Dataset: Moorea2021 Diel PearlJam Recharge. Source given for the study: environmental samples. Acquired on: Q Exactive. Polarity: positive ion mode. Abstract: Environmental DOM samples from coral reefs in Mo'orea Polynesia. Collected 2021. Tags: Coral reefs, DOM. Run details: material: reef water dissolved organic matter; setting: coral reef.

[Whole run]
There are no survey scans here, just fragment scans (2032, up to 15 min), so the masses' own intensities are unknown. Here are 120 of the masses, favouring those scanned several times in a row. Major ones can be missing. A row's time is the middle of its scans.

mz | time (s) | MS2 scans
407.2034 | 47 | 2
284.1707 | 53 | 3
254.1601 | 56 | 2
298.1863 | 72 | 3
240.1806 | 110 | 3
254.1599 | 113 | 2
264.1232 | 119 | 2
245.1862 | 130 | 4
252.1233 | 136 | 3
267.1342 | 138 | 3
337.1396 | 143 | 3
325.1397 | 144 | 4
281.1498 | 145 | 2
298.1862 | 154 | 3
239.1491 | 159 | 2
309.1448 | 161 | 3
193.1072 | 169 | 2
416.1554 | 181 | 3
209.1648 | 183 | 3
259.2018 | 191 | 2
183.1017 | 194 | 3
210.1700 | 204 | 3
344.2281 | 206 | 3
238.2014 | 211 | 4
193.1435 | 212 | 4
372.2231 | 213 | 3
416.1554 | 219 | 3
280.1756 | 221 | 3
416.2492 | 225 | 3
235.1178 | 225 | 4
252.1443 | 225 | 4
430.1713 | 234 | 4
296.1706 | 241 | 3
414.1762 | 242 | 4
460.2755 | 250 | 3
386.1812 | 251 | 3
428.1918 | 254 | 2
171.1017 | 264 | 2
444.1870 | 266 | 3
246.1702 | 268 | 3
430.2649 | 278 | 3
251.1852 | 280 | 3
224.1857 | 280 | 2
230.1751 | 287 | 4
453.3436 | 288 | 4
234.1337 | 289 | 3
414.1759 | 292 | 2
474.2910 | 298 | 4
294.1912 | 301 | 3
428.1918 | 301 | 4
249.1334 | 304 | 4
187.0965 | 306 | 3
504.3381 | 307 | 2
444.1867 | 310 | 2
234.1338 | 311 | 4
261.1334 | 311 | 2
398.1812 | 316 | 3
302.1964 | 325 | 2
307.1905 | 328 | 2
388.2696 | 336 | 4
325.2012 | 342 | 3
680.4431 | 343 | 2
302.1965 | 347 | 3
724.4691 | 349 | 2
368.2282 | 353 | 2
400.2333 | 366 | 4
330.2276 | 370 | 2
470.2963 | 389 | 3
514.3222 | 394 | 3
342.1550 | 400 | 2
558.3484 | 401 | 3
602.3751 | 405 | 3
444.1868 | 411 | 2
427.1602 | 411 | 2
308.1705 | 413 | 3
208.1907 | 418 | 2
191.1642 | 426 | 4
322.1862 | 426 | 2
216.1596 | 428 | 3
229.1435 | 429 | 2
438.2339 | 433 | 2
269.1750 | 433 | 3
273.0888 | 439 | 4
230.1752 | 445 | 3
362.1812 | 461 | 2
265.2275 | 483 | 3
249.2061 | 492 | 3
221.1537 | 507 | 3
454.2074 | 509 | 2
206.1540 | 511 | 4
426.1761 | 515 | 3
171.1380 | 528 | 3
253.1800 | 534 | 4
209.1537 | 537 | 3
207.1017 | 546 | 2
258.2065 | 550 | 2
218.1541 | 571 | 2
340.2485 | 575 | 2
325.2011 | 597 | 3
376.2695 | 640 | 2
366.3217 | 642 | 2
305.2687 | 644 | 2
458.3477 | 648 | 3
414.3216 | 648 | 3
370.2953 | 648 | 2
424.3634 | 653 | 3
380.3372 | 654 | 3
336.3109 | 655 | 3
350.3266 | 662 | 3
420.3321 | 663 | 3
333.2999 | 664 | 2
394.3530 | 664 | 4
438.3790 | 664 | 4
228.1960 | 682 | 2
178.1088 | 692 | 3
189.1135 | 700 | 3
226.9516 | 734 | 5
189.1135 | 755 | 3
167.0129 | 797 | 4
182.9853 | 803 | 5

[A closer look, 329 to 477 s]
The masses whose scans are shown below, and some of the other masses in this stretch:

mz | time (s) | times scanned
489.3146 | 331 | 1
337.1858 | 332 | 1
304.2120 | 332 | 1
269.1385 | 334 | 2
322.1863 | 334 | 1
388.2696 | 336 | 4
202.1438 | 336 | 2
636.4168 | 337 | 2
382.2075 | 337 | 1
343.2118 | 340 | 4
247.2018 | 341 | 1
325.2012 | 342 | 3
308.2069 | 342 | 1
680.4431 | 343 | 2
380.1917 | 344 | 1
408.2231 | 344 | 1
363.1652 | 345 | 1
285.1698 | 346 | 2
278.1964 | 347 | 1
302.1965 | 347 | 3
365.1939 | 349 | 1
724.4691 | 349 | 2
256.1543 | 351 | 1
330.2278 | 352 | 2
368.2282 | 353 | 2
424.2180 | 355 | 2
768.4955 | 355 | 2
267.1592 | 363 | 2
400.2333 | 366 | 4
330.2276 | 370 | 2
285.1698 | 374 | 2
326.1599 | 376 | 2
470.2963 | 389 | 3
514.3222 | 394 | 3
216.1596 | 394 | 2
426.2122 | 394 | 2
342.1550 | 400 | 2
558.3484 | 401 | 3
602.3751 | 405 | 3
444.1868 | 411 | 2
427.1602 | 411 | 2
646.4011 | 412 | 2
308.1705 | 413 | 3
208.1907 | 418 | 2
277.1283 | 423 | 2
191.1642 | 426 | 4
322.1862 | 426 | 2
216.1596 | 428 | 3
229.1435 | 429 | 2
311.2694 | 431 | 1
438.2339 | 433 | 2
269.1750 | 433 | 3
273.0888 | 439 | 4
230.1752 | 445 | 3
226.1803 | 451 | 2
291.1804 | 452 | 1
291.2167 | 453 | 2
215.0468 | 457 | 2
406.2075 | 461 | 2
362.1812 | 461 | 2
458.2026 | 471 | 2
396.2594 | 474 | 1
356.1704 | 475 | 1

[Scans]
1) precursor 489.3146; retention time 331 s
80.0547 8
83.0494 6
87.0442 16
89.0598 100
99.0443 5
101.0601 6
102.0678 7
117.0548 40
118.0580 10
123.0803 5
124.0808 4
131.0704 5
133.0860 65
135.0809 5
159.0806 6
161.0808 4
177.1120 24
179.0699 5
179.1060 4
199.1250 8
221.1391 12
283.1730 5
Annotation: Low-mass fragments fit 135.0809 C9H11O+, 133.0860 C6H13O3+, 131.0704 C6H11O3+, 123.0803 C8H11O+, 117.0548 C5H9O3+, 101.0601 C5H9O2+, 89.0598 C4H9O2+, 87.0442 C4H7O2+, 83.0494 C5H7O+. Often a marker: 133.0860 (polyethylene glycol unit), 89.0598 (polyethylene glycol unit); isomers are possible.

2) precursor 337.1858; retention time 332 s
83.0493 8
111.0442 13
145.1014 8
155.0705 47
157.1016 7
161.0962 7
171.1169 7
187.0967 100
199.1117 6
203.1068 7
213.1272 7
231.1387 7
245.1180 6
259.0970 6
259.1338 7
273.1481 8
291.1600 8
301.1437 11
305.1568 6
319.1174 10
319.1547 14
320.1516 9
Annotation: Ion formula probably C15H29O8+. Confidence 0.53.
Peak assignments: m/z 83.0493 C5H7O+; m/z 111.0442 C6H7O2+; m/z 145.1014 C11H13+; m/z 155.0705 C8H11O3+; m/z 157.1016 C12H13+; m/z 161.0962 C11H13O+; m/z 171.1169 C13H15+; m/z 187.0967 C9H15O4+; m/z 203.1068 C13H15O2+

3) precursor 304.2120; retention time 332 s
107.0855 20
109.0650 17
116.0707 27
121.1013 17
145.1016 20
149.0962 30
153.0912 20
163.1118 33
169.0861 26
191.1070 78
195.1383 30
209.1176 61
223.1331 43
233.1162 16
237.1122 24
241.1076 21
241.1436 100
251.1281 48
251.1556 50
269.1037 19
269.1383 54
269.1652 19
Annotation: Ion formula probably C15H30NO5+. This ion alone may not settle the call. Confidence 0.89.
Peak assignments: m/z 107.0855 C8H11+; m/z 109.0650 C7H9O+; m/z 116.0707 C5H10NO2+; m/z 121.1013 C9H13+; m/z 145.1016 C11H13+; m/z 149.0962 C10H13O+; m/z 153.0912 C9H13O2+; m/z 163.1118 C11H15O+; m/z 191.1070 C12H15O2+; m/z 195.1383 C12H19O2+; m/z 209.1176 C12H17O3+; m/z 223.1331 C13H19O3+; m/z 241.1436 C13H21O4+

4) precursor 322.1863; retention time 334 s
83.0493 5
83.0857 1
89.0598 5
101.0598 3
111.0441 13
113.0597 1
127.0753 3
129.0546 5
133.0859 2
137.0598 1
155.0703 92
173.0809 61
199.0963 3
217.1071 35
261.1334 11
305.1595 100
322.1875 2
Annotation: Tentatively 1,4,7,10,13-pentaoxacyclononadecane-14,19-dione, O=C1CCCCC(=O)OCCOCCOCCOCCO1 (C14H24O7, [M+NH4]+). Confidence 0.53.
Ranked candidates for C14H24O7 [M+NH4]+: 0.53 1,4,7,10,13-pentaoxacyclononadecane-14,19-dione, O=C1CCCCC(=O)OCCOCCOCCOCCO1; 0.47 other
Peak assignments: m/z 83.0493 C5H7O+; m/z 89.0598 C4H9O2+; m/z 111.0441 C6H7O2+; m/z 129.0546 C6H9O3+; m/z 155.0703 C8H11O3+; m/z 173.0809 C8H13O4+; m/z 217.1071 C10H17O5+; m/z 261.1334 C12H21O6+ (C2H7NO lost); m/z 305.1595 C14H25O7+ (NH3 lost); m/z 322.1875 C14H28NO7+ (precursor)

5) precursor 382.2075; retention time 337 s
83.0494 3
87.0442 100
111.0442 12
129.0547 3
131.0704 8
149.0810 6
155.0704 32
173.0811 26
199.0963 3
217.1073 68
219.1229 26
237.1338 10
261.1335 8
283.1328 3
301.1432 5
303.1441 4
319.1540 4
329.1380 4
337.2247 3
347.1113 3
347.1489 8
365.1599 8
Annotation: Likely formula C16H28O9 ([M+NH4]+, ion C16H32NO9+). Confidence 0.87.
Peak assignments: m/z 87.0442 C4H7O2+; m/z 111.0442 C6H7O2+; m/z 131.0704 C6H11O3+; m/z 149.0810 C6H13O4+; m/z 155.0704 C8H11O3+; m/z 173.0811 C8H13O4+; m/z 217.1073 C10H17O5+; m/z 219.1229 C10H19O5+; m/z 237.1338 C10H21O6+; m/z 261.1335 C12H21O6+; m/z 303.1441 C14H23O7+

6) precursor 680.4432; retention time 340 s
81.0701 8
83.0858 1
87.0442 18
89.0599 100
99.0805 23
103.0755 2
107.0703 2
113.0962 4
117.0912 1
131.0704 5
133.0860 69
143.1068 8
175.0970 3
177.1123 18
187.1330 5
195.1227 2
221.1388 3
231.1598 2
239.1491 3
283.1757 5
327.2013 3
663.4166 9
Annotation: Tentatively OCCOCCOCCOCCOCCOCCOCCCCOCCOCCOCCOCCOCCOCCOCCO or a related isomer (C30H62O15, [M+NH4]+). Confidence 0.52. Class: Organooxygen compounds.
Peak assignments: m/z 81.0701 C6H9+; m/z 87.0442 C4H7O2+; m/z 89.0599 C4H9O2+; m/z 99.0805 C6H11O+; m/z 131.0704 C6H11O3+; m/z 133.0860 C6H13O3+; m/z 143.1068 C8H15O2+; m/z 177.1123 C8H17O4+; m/z 187.1330 C10H19O3+; m/z 283.1757 C12H27O7+; m/z 663.4166 C30H63O15+ (NH3 lost)

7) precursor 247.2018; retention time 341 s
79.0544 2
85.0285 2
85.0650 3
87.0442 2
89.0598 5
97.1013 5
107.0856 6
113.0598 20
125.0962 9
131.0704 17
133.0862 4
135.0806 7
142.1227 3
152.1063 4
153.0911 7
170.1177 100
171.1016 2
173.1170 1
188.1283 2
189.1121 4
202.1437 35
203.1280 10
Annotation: Ion formula probably C12H27N2O3+. This ion alone may not settle the call. Confidence 0.84.
Peak assignments: m/z 97.1013 C7H13+; m/z 107.0856 C8H11+; m/z 113.0598 C6H9O2+; m/z 125.0962 C8H13O+; m/z 131.0704 C6H11O3+; m/z 135.0806 C9H11O+; m/z 152.1063 C9H14NO+; m/z 170.1177 C9H16NO2+; m/z 202.1437 C10H20NO3+ (C2H7N lost)

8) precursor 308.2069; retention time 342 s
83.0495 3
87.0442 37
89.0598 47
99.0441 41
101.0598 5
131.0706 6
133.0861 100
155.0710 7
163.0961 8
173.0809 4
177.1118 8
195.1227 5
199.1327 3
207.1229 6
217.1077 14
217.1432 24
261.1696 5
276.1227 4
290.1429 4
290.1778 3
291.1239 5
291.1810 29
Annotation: Likely formula C14H26O6 ([M+NH4]+, ion C14H30NO6+). Confidence 0.98.
Peak assignments: m/z 87.0442 C4H7O2+; m/z 89.0598 C4H9O2+; m/z 99.0441 C5H7O2+; m/z 101.0598 C5H9O2+; m/z 131.0706 C6H11O3+; m/z 133.0861 C6H13O3+; m/z 155.0710 C8H11O3+; m/z 163.0961 C7H15O4+; m/z 177.1118 C8H17O4+; m/z 195.1227 C8H19O5+; m/z 207.1229 C9H19O5+; m/z 217.1432 C11H21O4+ (C3H9NO2 lost); m/z 261.1696 C13H25O5+ (CH5NO lost); m/z 291.1810 C14H27O6+ (NH3 lost)

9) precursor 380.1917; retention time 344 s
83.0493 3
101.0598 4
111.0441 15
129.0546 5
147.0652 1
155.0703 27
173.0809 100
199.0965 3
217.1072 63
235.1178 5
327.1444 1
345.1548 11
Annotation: [M+NH4]+ of C16H26O9, probably O=C(O)CCCCC(=O)OCCOCCOC(=O)CCCCC(=O)O. Confidence 0.79. Class: Carboxylic acids and derivatives.
Ranked candidates for C16H26O9 [M+NH4]+: 0.79 O=C(O)CCCCC(=O)OCCOCCOC(=O)CCCCC(=O)O; 0.21 other
Peak assignments: m/z 101.0598 C5H9O2+; m/z 111.0441 C6H7O2+; m/z 129.0546 C6H9O3+; m/z 155.0703 C8H11O3+; m/z 173.0809 C8H13O4+; m/z 217.1072 C10H17O5+; m/z 235.1178 C10H19O6+; m/z 345.1548 C16H25O8+ (H2O + NH3 lost)

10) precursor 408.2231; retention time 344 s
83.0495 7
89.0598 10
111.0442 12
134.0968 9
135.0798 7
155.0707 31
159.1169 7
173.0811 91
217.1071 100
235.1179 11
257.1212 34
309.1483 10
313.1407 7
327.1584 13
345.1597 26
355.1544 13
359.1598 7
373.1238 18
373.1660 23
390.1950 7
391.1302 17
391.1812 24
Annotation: Likely formula C18H30O9 ([M+NH4]+, ion C18H34NO9+). Confidence 0.75.
Peak assignments: m/z 83.0495 C5H7O+; m/z 89.0598 C4H9O2+; m/z 111.0442 C6H7O2+; m/z 135.0798 C9H11O+; m/z 155.0707 C8H11O3+; m/z 159.1169 C12H15+; m/z 173.0811 C8H13O4+; m/z 217.1071 C10H17O5+; m/z 235.1179 C10H19O6+

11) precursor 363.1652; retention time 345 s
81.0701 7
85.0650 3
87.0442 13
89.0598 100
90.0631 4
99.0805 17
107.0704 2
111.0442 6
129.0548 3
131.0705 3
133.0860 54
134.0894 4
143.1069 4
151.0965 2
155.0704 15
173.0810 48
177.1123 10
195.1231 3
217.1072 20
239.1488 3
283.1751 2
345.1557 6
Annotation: Comes out with scan 9, and together they fit one molecule, C16H26O9, as [M+NH4]+ there and [M+H]+ here. Tentatively O=C(O)CCCCC(=O)OCCOCCOC(=O)CCCCC(=O)O (C16H26O9, [M+H]+). Confidence 0.56. Class: Carboxylic acids and derivatives.
Ranked candidates for C16H26O9 [M+H]+: 0.56 O=C(O)CCCCC(=O)OCCOCCOC(=O)CCCCC(=O)O; 0.44 other
Peak assignments: m/z 81.0701 C6H9+; m/z 87.0442 C4H7O2+; m/z 89.0598 C4H9O2+; m/z 99.0805 C6H11O+; m/z 111.0442 C6H7O2+; m/z 133.0860 C6H13O3+; m/z 155.0704 C8H11O3+; m/z 173.0810 C8H13O4+; m/z 177.1123 C8H17O4+; m/z 217.1072 C10H17O5+

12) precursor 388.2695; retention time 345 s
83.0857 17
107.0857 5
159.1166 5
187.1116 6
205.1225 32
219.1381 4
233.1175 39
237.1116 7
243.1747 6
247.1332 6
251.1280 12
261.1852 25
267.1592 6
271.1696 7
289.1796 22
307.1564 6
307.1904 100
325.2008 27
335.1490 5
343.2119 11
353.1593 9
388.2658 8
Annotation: Likely formula C20H34O6 ([M+NH4]+, ion C20H38NO6+). Confidence 0.73.
Peak assignments: m/z 83.0857 C6H11+; m/z 107.0857 C8H11+; m/z 159.1166 C12H15+; m/z 187.1116 C13H15O+; m/z 205.1225 C13H17O2+; m/z 243.1747 C17H23O+; m/z 261.1852 C17H25O2+; m/z 271.1696 C18H23O2+; m/z 289.1796 C18H25O3+; m/z 307.1904 C18H27O4+; m/z 325.2008 C18H29O5+; m/z 343.2119 C18H31O6+ (C2H7N lost); m/z 388.2658 C20H38NO6+ (precursor)

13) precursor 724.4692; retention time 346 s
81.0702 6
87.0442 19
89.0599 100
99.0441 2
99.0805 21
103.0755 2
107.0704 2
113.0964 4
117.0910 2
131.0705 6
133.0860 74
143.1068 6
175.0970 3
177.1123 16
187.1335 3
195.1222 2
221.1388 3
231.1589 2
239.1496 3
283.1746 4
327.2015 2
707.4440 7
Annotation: Likely formula C32H66O16 ([M+NH4]+, ion C32H70NO16+). Confidence 0.80. Class: Organooxygen compounds.
Peak assignments: m/z 81.0702 C6H9+; m/z 87.0442 C4H7O2+; m/z 89.0599 C4H9O2+; m/z 99.0805 C6H11O+; m/z 113.0964 C7H13O+; m/z 131.0705 C6H11O3+; m/z 133.0860 C6H13O3+; m/z 143.1068 C8H15O2+; m/z 177.1123 C8H17O4+; m/z 283.1746 C12H27O7+; m/z 707.4440 C32H67O16+ (NH3 lost)

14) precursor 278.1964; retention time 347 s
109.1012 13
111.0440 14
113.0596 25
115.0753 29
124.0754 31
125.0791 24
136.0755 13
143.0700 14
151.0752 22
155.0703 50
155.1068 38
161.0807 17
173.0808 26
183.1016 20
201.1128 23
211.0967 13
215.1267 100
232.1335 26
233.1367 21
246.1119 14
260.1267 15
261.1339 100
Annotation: The ion is C13H28NO5+. A better scan would help confirm this.

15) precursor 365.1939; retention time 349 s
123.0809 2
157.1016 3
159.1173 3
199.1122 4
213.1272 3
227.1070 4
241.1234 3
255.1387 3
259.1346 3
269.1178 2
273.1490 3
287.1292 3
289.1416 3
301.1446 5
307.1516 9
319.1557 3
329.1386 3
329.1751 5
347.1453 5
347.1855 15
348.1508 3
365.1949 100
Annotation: Likely formula C18H30O6 ([M+Na]+, ion C18H30NaO6+). A better scan would help confirm this. Confidence 0.92.
Peak assignments: m/z 123.0809 C8H11O+; m/z 157.1016 C12H13+; m/z 159.1173 C12H15+; m/z 199.1122 C14H15O+; m/z 213.1272 C15H17O+; m/z 227.1070 C15H15O2+; m/z 241.1234 C16H17O2+; m/z 255.1387 C17H19O2+; m/z 273.1490 C17H21O3+; m/z 289.1416 C15H22NaO4+ (C3H8O2 lost); m/z 307.1516 C15H24NaO5+ (C3H6O lost); m/z 365.1949 C18H30NaO6+ (precursor)

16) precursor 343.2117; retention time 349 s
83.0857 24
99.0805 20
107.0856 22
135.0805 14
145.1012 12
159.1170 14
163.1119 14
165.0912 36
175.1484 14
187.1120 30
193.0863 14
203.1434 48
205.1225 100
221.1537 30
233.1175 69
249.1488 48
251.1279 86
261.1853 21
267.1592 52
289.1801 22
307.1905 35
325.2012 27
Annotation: Ion formula probably C18H31O6+. Confidence 0.81.
Peak assignments: m/z 83.0857 C6H11+; m/z 99.0805 C6H11O+; m/z 107.0856 C8H11+; m/z 135.0805 C9H11O+; m/z 145.1012 C11H13+; m/z 159.1170 C12H15+; m/z 163.1119 C11H15O+; m/z 165.0912 C10H13O2+; m/z 175.1484 C13H19+; m/z 187.1120 C13H15O+; m/z 221.1537 C14H21O2+; m/z 249.1488 C15H21O3+; m/z 261.1853 C17H25O2+; m/z 267.1592 C15H23O4+ (C3H8O2 lost); m/z 289.1801 C18H25O3+ (3 H2O lost); m/z 307.1905 C18H27O4+ (2 H2O lost); m/z 325.2012 C18H29O5+ (H2O lost)

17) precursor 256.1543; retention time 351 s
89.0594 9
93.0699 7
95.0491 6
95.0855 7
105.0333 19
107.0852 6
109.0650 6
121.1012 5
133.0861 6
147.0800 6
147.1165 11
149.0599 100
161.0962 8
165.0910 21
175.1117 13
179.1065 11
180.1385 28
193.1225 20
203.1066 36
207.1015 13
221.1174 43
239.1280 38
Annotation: The ion is C13H22NO4+. Confidence 0.99. Class: Benzene and substituted derivatives.
Peak assignments: m/z 89.0594 C4H9O2+; m/z 93.0699 C7H9+; m/z 95.0491 C6H7O+; m/z 95.0855 C7H11+; m/z 105.0333 C7H5O+; m/z 107.0852 C8H11+; m/z 109.0650 C7H9O+; m/z 121.1012 C9H13+; m/z 133.0861 C6H13O3+; m/z 147.0800 C10H11O+; m/z 147.1165 C11H15+; m/z 161.0962 C11H13O+; m/z 165.0910 C10H13O2+ (C3H9NO2 lost); m/z 175.1117 C12H15O+; m/z 179.1065 C11H15O2+ (C2H7NO2 lost); m/z 180.1385 C11H18NO+ (C2H4O3 lost); m/z 193.1225 C12H17O2+ (CH5NO2 lost); m/z 203.1066 C13H15O2+ (2 H2O + NH3 lost); m/z 207.1015 C12H15O3+; m/z 221.1174 C13H17O3+ (H2O + NH3 lost); m/z 239.1280 C13H19O4+ (NH3 lost)

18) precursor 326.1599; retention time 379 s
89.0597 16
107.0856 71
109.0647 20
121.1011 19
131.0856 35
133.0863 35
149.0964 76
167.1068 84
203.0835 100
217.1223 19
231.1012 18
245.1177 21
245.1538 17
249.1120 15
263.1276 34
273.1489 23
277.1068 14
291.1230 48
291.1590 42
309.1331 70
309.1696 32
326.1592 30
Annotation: Ion formula probably C16H24NO6+. Confidence 0.85.
Peak assignments: m/z 89.0597 C4H9O2+; m/z 107.0856 C8H11+; m/z 109.0647 C7H9O+; m/z 121.1011 C9H13+; m/z 131.0856 C10H11+; m/z 133.0863 C6H13O3+; m/z 149.0964 C10H13O+; m/z 167.1068 C10H15O2+; m/z 217.1223 C14H17O2+; m/z 231.1012 C14H15O3+; m/z 245.1177 C15H17O3+; m/z 249.1120 C14H17O4+ (C2H7NO2 lost); m/z 263.1276 C15H19O4+ (CH5NO2 lost); m/z 277.1068 C15H17O5+; m/z 291.1230 C16H19O5+ (H2O + NH3 lost); m/z 309.1331 C16H21O6+ (NH3 lost); m/z 326.1592 C16H24NO6+ (precursor)

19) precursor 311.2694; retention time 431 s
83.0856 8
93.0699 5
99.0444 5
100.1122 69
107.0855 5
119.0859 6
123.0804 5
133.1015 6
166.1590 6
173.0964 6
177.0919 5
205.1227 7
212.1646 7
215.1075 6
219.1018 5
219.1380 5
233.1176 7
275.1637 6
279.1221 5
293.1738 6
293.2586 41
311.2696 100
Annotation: Ion formula probably C18H35N2O2+. Confidence 0.56.
Peak assignments: m/z 83.0856 C6H11+; m/z 93.0699 C7H9+; m/z 99.0444 C5H7O2+; m/z 100.1122 C6H14N+; m/z 107.0855 C8H11+; m/z 119.0859 C9H11+; m/z 123.0804 C8H11O+; m/z 133.1015 C10H13+; m/z 166.1590 C11H20N+; m/z 212.1646 C12H22NO2+ (C6H13N lost); m/z 293.2586 C18H33N2O+ (H2O lost); m/z 311.2696 C18H35N2O2+ (precursor)

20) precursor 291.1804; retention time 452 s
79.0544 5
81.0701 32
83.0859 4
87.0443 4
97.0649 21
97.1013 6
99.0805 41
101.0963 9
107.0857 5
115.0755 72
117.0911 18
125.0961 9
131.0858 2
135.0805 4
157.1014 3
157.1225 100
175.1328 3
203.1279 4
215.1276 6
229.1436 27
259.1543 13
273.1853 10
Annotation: Likely formula C14H26O6 ([M+H]+, ion C14H27O6+). Confidence 0.83.
Peak assignments: m/z 79.0544 C6H7+; m/z 81.0701 C6H9+; m/z 87.0443 C4H7O2+; m/z 97.0649 C6H9O+; m/z 97.1013 C7H13+; m/z 99.0805 C6H11O+; m/z 101.0963 C6H13O+; m/z 107.0857 C8H11+; m/z 115.0755 C6H11O2+; m/z 117.0911 C6H13O2+; m/z 125.0961 C8H13O+; m/z 157.1225 C9H17O2+; m/z 215.1276 C11H19O4+ (C3H8O2 lost); m/z 229.1436 C12H21O4+ (C2H6O2 lost); m/z 259.1543 C13H23O5+ (CH4O lost)

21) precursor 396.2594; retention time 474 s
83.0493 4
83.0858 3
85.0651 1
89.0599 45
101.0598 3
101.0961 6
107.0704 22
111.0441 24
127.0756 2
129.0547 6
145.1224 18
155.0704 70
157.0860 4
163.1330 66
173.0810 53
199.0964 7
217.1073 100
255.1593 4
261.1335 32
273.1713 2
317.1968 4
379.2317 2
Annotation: Likely formula C18H34O8 ([M+NH4]+, ion C18H38NO8+). Confidence 1.00.
Ranked candidates for C18H34O8 [M+NH4]+: 0.19 CCCCOCCOCCOC(=O)CCCCC(=O)OCCOCCO (in silico); 0.81 other
Peak assignments: m/z 83.0493 C5H7O+; m/z 89.0599 C4H9O2+; m/z 101.0961 C6H13O+; m/z 107.0704 C4H11O3+; m/z 111.0441 C6H7O2+; m/z 129.0547 C6H9O3+; m/z 145.1224 C8H17O2+; m/z 155.0704 C8H11O3+; m/z 157.0860 C8H13O3+; m/z 163.1330 C8H19O3+; m/z 173.0810 C8H13O4+; m/z 199.0964 C10H15O4+; m/z 217.1073 C10H17O5+

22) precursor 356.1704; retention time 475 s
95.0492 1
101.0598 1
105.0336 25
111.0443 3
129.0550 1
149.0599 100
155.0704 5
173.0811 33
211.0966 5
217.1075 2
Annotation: The ion is C17H26NO7+. Confidence 1.00. Class: Benzene and substituted derivatives.
Peak assignments: m/z 105.0336 C7H5O+; m/z 149.0599 C9H9O2+; m/z 155.0704 C8H11O3+; m/z 173.0811 C8H13O4+; m/z 211.0966 C11H15O4+

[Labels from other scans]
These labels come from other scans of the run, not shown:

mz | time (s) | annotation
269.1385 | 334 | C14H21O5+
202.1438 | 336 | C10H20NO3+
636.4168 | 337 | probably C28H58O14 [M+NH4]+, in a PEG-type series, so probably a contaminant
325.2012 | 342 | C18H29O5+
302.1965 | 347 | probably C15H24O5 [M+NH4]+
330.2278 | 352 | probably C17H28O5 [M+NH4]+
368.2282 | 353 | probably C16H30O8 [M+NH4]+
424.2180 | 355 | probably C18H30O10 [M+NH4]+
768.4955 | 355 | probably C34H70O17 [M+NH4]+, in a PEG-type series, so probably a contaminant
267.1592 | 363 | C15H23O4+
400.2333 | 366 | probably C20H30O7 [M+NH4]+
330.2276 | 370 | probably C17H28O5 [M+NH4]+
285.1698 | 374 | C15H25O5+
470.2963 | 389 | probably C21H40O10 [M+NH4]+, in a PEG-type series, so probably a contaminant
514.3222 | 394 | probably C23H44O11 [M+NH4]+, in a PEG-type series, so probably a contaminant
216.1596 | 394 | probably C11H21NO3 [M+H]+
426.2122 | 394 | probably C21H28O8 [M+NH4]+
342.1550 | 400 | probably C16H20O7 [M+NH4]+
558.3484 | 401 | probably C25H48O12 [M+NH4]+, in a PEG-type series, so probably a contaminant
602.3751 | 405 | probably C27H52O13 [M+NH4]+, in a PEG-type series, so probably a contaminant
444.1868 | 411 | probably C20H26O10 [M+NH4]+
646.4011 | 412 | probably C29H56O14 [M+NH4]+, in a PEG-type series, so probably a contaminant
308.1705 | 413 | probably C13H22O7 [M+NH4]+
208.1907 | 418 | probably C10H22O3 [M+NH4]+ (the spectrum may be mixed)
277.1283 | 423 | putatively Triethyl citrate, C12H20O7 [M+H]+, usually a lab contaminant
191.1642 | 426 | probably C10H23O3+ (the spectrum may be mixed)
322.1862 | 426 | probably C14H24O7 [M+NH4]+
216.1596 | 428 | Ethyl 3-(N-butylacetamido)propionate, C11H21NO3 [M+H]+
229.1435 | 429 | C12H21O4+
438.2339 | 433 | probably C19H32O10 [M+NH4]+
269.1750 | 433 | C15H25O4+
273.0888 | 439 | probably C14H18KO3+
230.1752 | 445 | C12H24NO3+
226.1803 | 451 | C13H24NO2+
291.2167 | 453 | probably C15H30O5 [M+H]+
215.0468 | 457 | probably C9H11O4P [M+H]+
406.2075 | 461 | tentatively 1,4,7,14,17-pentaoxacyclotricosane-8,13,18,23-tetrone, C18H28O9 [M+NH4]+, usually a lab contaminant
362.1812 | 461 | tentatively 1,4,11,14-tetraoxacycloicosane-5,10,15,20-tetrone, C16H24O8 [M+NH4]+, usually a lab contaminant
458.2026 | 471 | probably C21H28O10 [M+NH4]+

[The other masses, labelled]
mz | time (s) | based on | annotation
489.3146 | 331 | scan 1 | unknown
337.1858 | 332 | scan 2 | tentatively C15H29O8+
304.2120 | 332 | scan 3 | tentatively C15H30NO5+
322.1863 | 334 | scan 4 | tentatively 1,4,7,10,13-pentaoxacyclononadecane-14,19-dione, C14H24O7 [M+NH4]+, usually a lab contaminant
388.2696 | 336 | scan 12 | probably C20H34O6 [M+NH4]+
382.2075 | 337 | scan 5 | probably C16H28O9 [M+NH4]+
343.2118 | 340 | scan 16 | tentatively C18H31O6+
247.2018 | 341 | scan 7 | tentatively C12H27N2O3+
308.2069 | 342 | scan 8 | probably C14H26O6 [M+NH4]+
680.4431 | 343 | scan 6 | tentatively OCCOCCOCCOCCOCCOCCOCCCCOCCOCCOCCOCCOCCOCCOCCO or an isomer, C30H62O15 [M+NH4]+, usually a lab contaminant
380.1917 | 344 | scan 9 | likely O=C(O)CCCCC(=O)OCCOCCOC(=O)CCCCC(=O)O, C16H26O9 [M+NH4]+, usually a lab contaminant
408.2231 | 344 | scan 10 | probably C18H30O9 [M+NH4]+
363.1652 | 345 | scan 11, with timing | probably [M+H]+ of the molecule that gives 380.1917 (likely O=C(O)CCCCC(=O)OCCOCCOC(=O)CCCCC(=O)O), usually a lab contaminant
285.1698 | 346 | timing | probably [M+H]+ of the molecule that gives 302.1965 (C15H24O5)
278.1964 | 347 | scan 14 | probably C13H28NO5+
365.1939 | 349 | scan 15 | probably C18H30O6 [M+Na]+
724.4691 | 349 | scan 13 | probably C32H66O16 [M+NH4]+, in a PEG-type series, so probably a contaminant
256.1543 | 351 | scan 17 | C13H22NO4+
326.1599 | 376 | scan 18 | tentatively C16H24NO6+
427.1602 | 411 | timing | probably [M+H]+ of the molecule that gives 444.1868 (C20H26O10)
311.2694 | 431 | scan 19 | tentatively C18H35N2O2+
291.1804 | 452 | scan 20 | probably C14H26O6 [M+H]+
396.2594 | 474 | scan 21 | probably C18H34O8 [M+NH4]+
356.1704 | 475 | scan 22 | C17H26NO7+

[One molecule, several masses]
- At 344 s, 2 masses probably come from one molecule, likely O=C(O)CCCCC(=O)OCCOCCOC(=O)CCCCC(=O)O (C16H26O9), usually a lab contaminant: 380.1917 [M+NH4]+ and 363.1652 [M+H]+.
- At 347 s, 2 masses probably come from one molecule, C15H24O5: 302.1965 [M+NH4]+ and 285.1698 [M+H]+.
- At 411 s, 2 masses probably come from one molecule, C20H26O10: 444.1868 [M+NH4]+ and 427.1602 [M+H]+.